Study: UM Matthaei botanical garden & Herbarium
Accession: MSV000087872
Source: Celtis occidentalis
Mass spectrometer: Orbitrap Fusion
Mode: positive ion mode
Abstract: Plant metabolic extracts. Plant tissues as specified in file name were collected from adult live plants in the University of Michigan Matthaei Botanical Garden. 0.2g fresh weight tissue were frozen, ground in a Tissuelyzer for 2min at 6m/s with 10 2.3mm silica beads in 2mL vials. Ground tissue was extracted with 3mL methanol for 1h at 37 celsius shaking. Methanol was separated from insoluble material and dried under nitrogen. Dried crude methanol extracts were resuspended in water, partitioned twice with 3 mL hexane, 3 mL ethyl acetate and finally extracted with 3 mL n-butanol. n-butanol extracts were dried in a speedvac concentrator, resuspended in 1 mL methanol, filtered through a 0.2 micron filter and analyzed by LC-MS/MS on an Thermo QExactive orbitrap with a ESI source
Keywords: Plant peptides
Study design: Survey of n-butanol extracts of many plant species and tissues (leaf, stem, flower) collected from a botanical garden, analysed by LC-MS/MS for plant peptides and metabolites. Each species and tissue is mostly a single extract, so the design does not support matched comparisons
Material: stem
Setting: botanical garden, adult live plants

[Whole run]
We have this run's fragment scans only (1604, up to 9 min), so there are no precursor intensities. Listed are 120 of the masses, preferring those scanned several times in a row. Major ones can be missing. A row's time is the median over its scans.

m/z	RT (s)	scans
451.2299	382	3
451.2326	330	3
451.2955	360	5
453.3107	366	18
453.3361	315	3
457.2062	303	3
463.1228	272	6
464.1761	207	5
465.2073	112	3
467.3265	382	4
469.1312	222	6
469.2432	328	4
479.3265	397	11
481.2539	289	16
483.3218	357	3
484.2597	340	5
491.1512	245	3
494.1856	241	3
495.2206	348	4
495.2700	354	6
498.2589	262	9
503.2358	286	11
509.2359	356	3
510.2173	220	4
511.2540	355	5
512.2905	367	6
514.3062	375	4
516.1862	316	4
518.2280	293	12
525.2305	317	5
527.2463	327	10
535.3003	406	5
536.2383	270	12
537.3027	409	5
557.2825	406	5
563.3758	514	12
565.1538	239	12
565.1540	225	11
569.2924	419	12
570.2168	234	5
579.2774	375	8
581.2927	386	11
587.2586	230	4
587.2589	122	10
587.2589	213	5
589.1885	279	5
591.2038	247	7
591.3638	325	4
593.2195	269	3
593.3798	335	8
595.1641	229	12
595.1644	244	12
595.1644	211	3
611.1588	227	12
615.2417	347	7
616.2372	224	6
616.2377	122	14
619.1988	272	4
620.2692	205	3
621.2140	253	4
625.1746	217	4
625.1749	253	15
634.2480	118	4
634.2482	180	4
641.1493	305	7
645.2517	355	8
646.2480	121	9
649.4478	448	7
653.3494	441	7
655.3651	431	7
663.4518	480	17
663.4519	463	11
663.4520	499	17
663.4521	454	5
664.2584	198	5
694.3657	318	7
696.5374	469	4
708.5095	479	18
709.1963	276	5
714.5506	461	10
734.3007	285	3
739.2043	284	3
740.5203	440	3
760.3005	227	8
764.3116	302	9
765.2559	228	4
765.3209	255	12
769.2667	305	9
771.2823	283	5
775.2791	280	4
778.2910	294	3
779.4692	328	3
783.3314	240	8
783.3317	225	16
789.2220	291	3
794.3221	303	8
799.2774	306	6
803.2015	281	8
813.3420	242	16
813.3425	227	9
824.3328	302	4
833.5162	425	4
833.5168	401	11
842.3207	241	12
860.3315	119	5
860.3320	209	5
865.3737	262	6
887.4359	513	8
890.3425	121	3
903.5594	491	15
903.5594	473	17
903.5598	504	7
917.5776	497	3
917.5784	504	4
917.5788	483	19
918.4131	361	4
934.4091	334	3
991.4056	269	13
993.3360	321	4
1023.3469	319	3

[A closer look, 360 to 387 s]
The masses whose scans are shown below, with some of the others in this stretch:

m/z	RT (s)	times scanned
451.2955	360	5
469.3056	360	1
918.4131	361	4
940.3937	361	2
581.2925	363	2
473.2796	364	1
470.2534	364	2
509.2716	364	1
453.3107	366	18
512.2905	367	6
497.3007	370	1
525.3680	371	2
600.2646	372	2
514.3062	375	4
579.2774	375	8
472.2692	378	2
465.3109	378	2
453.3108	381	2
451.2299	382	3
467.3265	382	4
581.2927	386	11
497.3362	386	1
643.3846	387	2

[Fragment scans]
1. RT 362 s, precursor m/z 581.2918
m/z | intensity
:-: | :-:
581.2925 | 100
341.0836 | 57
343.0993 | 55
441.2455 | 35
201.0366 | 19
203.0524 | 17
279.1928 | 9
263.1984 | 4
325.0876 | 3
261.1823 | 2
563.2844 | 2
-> Likely formula C28H46O11 ([M+Na]+, ion C28H46NaO11+).
Fragment ions:
  201.0366: C6H10NaO6+
  203.0524: C6H12NaO6+
  261.1823: C15H26NaO2+
  263.1984: C15H28NaO2+
  279.1928: C15H28NaO3+
  341.0836: C13H18NaO9+
  343.0993: C13H20NaO9+
  441.2455: C21H38NaO8+ (loss of C7H8O3)
  563.2844: C28H44NaO10+ (loss of H2O)
  581.2925: C28H46NaO11+ (precursor)

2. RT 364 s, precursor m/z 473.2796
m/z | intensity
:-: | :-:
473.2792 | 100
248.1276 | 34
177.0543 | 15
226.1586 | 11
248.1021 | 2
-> The ion is C30H37N2O3+.
Fragment ions:
  177.0543: C10H9O3+
  226.1586: C16H20N+
  248.1276: C14H18NO3+
  473.2792: C30H37N2O3+ (precursor)

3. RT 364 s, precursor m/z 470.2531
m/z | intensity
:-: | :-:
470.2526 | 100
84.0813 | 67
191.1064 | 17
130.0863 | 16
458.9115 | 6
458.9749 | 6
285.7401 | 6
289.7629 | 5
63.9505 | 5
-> Tentative formulas, best first: C27H36NO6+, score 0.51. Under C27H36NO6+: peaks explained: 191.1064 C12H15O2+, 130.0863 C6H12NO2+, 84.0813 C5H10N+.

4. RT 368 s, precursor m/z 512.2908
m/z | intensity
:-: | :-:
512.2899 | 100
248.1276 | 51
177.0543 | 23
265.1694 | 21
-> Tentative formulas, best first: C32H38N3O3+, score 0.14.

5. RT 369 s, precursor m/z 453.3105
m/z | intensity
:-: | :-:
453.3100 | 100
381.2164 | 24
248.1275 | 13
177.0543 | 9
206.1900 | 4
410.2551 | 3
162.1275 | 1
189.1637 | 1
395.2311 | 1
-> Best ion formula, uncertain: C28H41N2O3+. A better scan would help confirm this.
Fragment ions:
  177.0543: C10H9O3+
  206.1900: C14H24N+
  248.1275: C14H18NO3+
  381.2164: C23H29N2O3+ (loss of C5H12)
  410.2551: C25H34N2O3+•
  453.3100: C28H41N2O3+ (precursor)

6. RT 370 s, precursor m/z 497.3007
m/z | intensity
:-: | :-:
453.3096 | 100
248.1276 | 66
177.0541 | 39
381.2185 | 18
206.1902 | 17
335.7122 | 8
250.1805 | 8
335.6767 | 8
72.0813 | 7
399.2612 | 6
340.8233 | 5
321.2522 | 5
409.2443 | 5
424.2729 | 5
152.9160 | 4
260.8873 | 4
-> Losses from the precursor: CO2 to 453.3096. Fragments with one fitting formula: 72.0813 C4H10N+. Tentative formulas, best first: C29H41N2O5+, score 0.50.

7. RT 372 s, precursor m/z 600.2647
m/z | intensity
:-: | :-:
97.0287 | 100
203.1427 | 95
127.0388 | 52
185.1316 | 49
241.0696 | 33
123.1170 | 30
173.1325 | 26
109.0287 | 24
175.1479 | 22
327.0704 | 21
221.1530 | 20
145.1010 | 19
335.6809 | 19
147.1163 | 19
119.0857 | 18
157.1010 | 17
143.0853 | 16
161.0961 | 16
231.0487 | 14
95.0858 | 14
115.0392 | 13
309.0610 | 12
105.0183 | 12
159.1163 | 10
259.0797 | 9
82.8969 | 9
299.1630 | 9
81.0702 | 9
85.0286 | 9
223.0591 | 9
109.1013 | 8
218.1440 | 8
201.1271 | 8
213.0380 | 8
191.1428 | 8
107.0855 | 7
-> Likely formula C28H38O13 ([M+NH4]+, ion C28H42NO13+).
Fragment ions:
  81.0702: C6H9+
  85.0286: C4H5O2+
  95.0858: C7H11+
  97.0287: C5H5O2+
  105.0183: C3H5O4+
  107.0855: C8H11+
  109.0287: C6H5O2+
  109.1013: C8H13+
  115.0392: C5H7O3+
  119.0857: C9H11+
  123.1170: C9H15+
  127.0388: C6H7O3+
  143.0853: C11H11+
  145.1010: C11H13+
  147.1163: C11H15+
  157.1010: C12H13+
  159.1163: C12H15+
  161.0961: C11H13O+
  173.1325: C13H17+
  175.1479: C13H19+
  191.1428: C13H19O+
  201.1271: C14H17O+
  203.1427: C14H19O+
  221.1530: C14H21O2+
  299.1630: C19H23O3+
  309.0610: C14H13O8+
  327.0704: C14H15O9+

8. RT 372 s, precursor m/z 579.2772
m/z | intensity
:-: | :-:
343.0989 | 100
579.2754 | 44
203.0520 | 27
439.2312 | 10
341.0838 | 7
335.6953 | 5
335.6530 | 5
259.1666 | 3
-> Likely formula C28H44O11 ([M+Na]+, ion C28H44NaO11+).
Fragment ions:
  203.0520: C6H12NaO6+
  341.0838: C13H18NaO9+
  343.0989: C13H20NaO9+
  579.2754: C28H44NaO11+ (precursor)

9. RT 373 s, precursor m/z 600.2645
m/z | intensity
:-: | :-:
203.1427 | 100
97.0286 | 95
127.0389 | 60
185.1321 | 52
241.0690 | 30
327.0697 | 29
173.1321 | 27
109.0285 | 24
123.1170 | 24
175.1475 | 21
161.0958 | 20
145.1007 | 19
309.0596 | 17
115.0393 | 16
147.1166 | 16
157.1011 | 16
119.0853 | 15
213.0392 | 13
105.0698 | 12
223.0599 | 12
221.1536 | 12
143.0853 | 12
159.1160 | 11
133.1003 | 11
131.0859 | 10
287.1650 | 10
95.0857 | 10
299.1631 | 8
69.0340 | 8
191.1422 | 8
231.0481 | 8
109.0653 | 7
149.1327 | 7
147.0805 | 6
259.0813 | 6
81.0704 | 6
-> Likely formula C28H38O13 ([M+NH4]+, ion C28H42NO13+).
Fragment ions:
  69.0340: C4H5O+
  81.0704: C6H9+
  95.0857: C7H11+
  97.0286: C5H5O2+
  105.0698: C8H9+
  109.0285: C6H5O2+
  109.0653: C7H9O+
  115.0393: C5H7O3+
  119.0853: C9H11+
  123.1170: C9H15+
  127.0389: C6H7O3+
  131.0859: C10H11+
  133.1003: C10H13+
  143.0853: C11H11+
  145.1007: C11H13+
  147.0805: C10H11O+
  147.1166: C11H15+
  149.1327: C11H17+
  157.1011: C12H13+
  159.1160: C12H15+
  161.0958: C11H13O+
  173.1321: C13H17+
  175.1475: C13H19+
  185.1321: C14H17+
  203.1427: C14H19O+
  213.0392: C9H9O6+
  221.1536: C14H21O2+
  223.0599: C11H11O5+
  259.0813: C11H15O7+
  287.1650: C18H23O3+
  299.1631: C19H23O3+
  309.0596: C14H13O8+
  327.0697: C14H15O9+

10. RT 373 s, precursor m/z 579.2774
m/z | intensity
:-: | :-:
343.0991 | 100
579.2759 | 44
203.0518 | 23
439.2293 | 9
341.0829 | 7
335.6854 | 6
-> Likely formula C28H44O11 ([M+Na]+, ion C28H44NaO11+).
Fragment ions:
  203.0518: C6H12NaO6+
  341.0829: C13H18NaO9+
  343.0991: C13H20NaO9+
  439.2293: C21H36NaO8+ (loss of C7H8O3)
  579.2759: C28H44NaO11+ (precursor)

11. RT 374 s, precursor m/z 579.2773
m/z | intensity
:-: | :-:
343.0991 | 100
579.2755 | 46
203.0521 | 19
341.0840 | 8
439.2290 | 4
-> Likely formula C28H44O11 ([M+Na]+, ion C28H44NaO11+).
Fragment ions:
  203.0521: C6H12NaO6+
  341.0840: C13H18NaO9+
  343.0991: C13H20NaO9+
  579.2755: C28H44NaO11+ (precursor)

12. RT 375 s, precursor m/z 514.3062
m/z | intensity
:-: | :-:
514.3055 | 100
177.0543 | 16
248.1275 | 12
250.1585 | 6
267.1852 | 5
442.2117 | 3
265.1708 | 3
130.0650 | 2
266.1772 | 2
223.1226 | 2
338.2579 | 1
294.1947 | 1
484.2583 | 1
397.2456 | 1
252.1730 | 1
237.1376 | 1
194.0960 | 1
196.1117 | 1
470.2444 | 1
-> Best ion formula, uncertain: C32H40N3O3+.
Fragment ions:
  130.0650: C9H8N+
  177.0543: C10H9O3+
  194.0960: C14H12N+
  223.1226: C15H15N2+
  248.1275: C14H18NO3+
  250.1585: C18H20N+
  265.1708: C18H21N2+
  266.1772: C18H22N2+•
  267.1852: C18H23N2+
  338.2579: C22H32N3+ (loss of C10H8O3)
  442.2117: C27H28N3O3+ (loss of C5H12)
  484.2583: C30H34N3O3+ (loss of C2H6)
  514.3055: C32H40N3O3+ (precursor)

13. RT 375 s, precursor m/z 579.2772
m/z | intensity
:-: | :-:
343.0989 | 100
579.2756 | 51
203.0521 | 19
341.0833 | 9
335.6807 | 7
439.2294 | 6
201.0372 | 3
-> Likely formula C28H44O11 ([M+Na]+, ion C28H44NaO11+).
Fragment ions:
  203.0521: C6H12NaO6+
  341.0833: C13H18NaO9+
  343.0989: C13H20NaO9+
  439.2294: C21H36NaO8+ (loss of C7H8O3)
  579.2756: C28H44NaO11+ (precursor)

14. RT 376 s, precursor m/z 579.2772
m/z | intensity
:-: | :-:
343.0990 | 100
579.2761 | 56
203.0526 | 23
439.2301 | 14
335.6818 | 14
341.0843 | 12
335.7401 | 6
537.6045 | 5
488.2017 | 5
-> Likely formula C28H44O11 ([M+Na]+, ion C28H44NaO11+).
Fragment ions:
  203.0526: C6H12NaO6+
  341.0843: C13H18NaO9+
  343.0990: C13H20NaO9+
  439.2301: C21H36NaO8+ (loss of C7H8O3)
  579.2761: C28H44NaO11+ (precursor)

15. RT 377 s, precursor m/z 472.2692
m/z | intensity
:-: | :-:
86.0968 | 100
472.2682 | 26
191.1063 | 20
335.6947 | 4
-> Likely formula C27H37NO6 ([M+H]+, ion C27H38NO6+). A better scan would help confirm this.
Fragment ions:
  86.0968: C5H12N+
  191.1063: C12H15O2+
  472.2682: C27H38NO6+ (precursor)

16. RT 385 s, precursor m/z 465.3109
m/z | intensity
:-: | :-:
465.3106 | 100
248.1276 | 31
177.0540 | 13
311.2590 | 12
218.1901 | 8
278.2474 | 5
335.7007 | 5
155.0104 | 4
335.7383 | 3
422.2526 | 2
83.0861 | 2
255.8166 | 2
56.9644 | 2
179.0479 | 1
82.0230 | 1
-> Tentative formulas, best first: C29H41N2O3+, score 0.58. The first would be C29H40N2O3 as [M+H]+. Under C29H41N2O3+: assigned product ions: 311.2590 C19H35O3+, 278.2474 C18H32NO+, 248.1276 C14H18NO3+, 218.1901 C15H24N+, 177.0540 C10H9O3+, 83.0861 C6H11+.

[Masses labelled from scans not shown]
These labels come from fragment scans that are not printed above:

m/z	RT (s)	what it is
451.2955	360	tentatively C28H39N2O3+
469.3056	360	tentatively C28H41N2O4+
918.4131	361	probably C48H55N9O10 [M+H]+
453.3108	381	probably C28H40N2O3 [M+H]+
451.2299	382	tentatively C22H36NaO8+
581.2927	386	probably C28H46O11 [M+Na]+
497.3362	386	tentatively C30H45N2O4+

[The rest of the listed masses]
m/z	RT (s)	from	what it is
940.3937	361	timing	probably [M+Na]+ of the molecule that gives 918.4131 (C48H55N9O10)
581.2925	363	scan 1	probably C28H46O11 [M+Na]+
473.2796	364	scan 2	C30H37N2O3+
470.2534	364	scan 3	not assigned
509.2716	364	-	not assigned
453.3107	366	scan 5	tentatively C28H41N2O3+
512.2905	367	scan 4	not assigned
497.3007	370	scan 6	not assigned
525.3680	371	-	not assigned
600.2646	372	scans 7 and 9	probably C28H38O13 [M+NH4]+
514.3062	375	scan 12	tentatively C32H40N3O3+
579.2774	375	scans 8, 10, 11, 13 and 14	probably C28H44O11 [M+Na]+
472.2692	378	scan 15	probably C27H37NO6 [M+H]+
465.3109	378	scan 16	not assigned
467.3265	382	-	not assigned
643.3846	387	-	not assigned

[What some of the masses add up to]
- At 361 s, 2 masses probably come from one molecule, C48H55N9O10: 918.4131 [M+H]+ and 940.3937 [M+Na]+.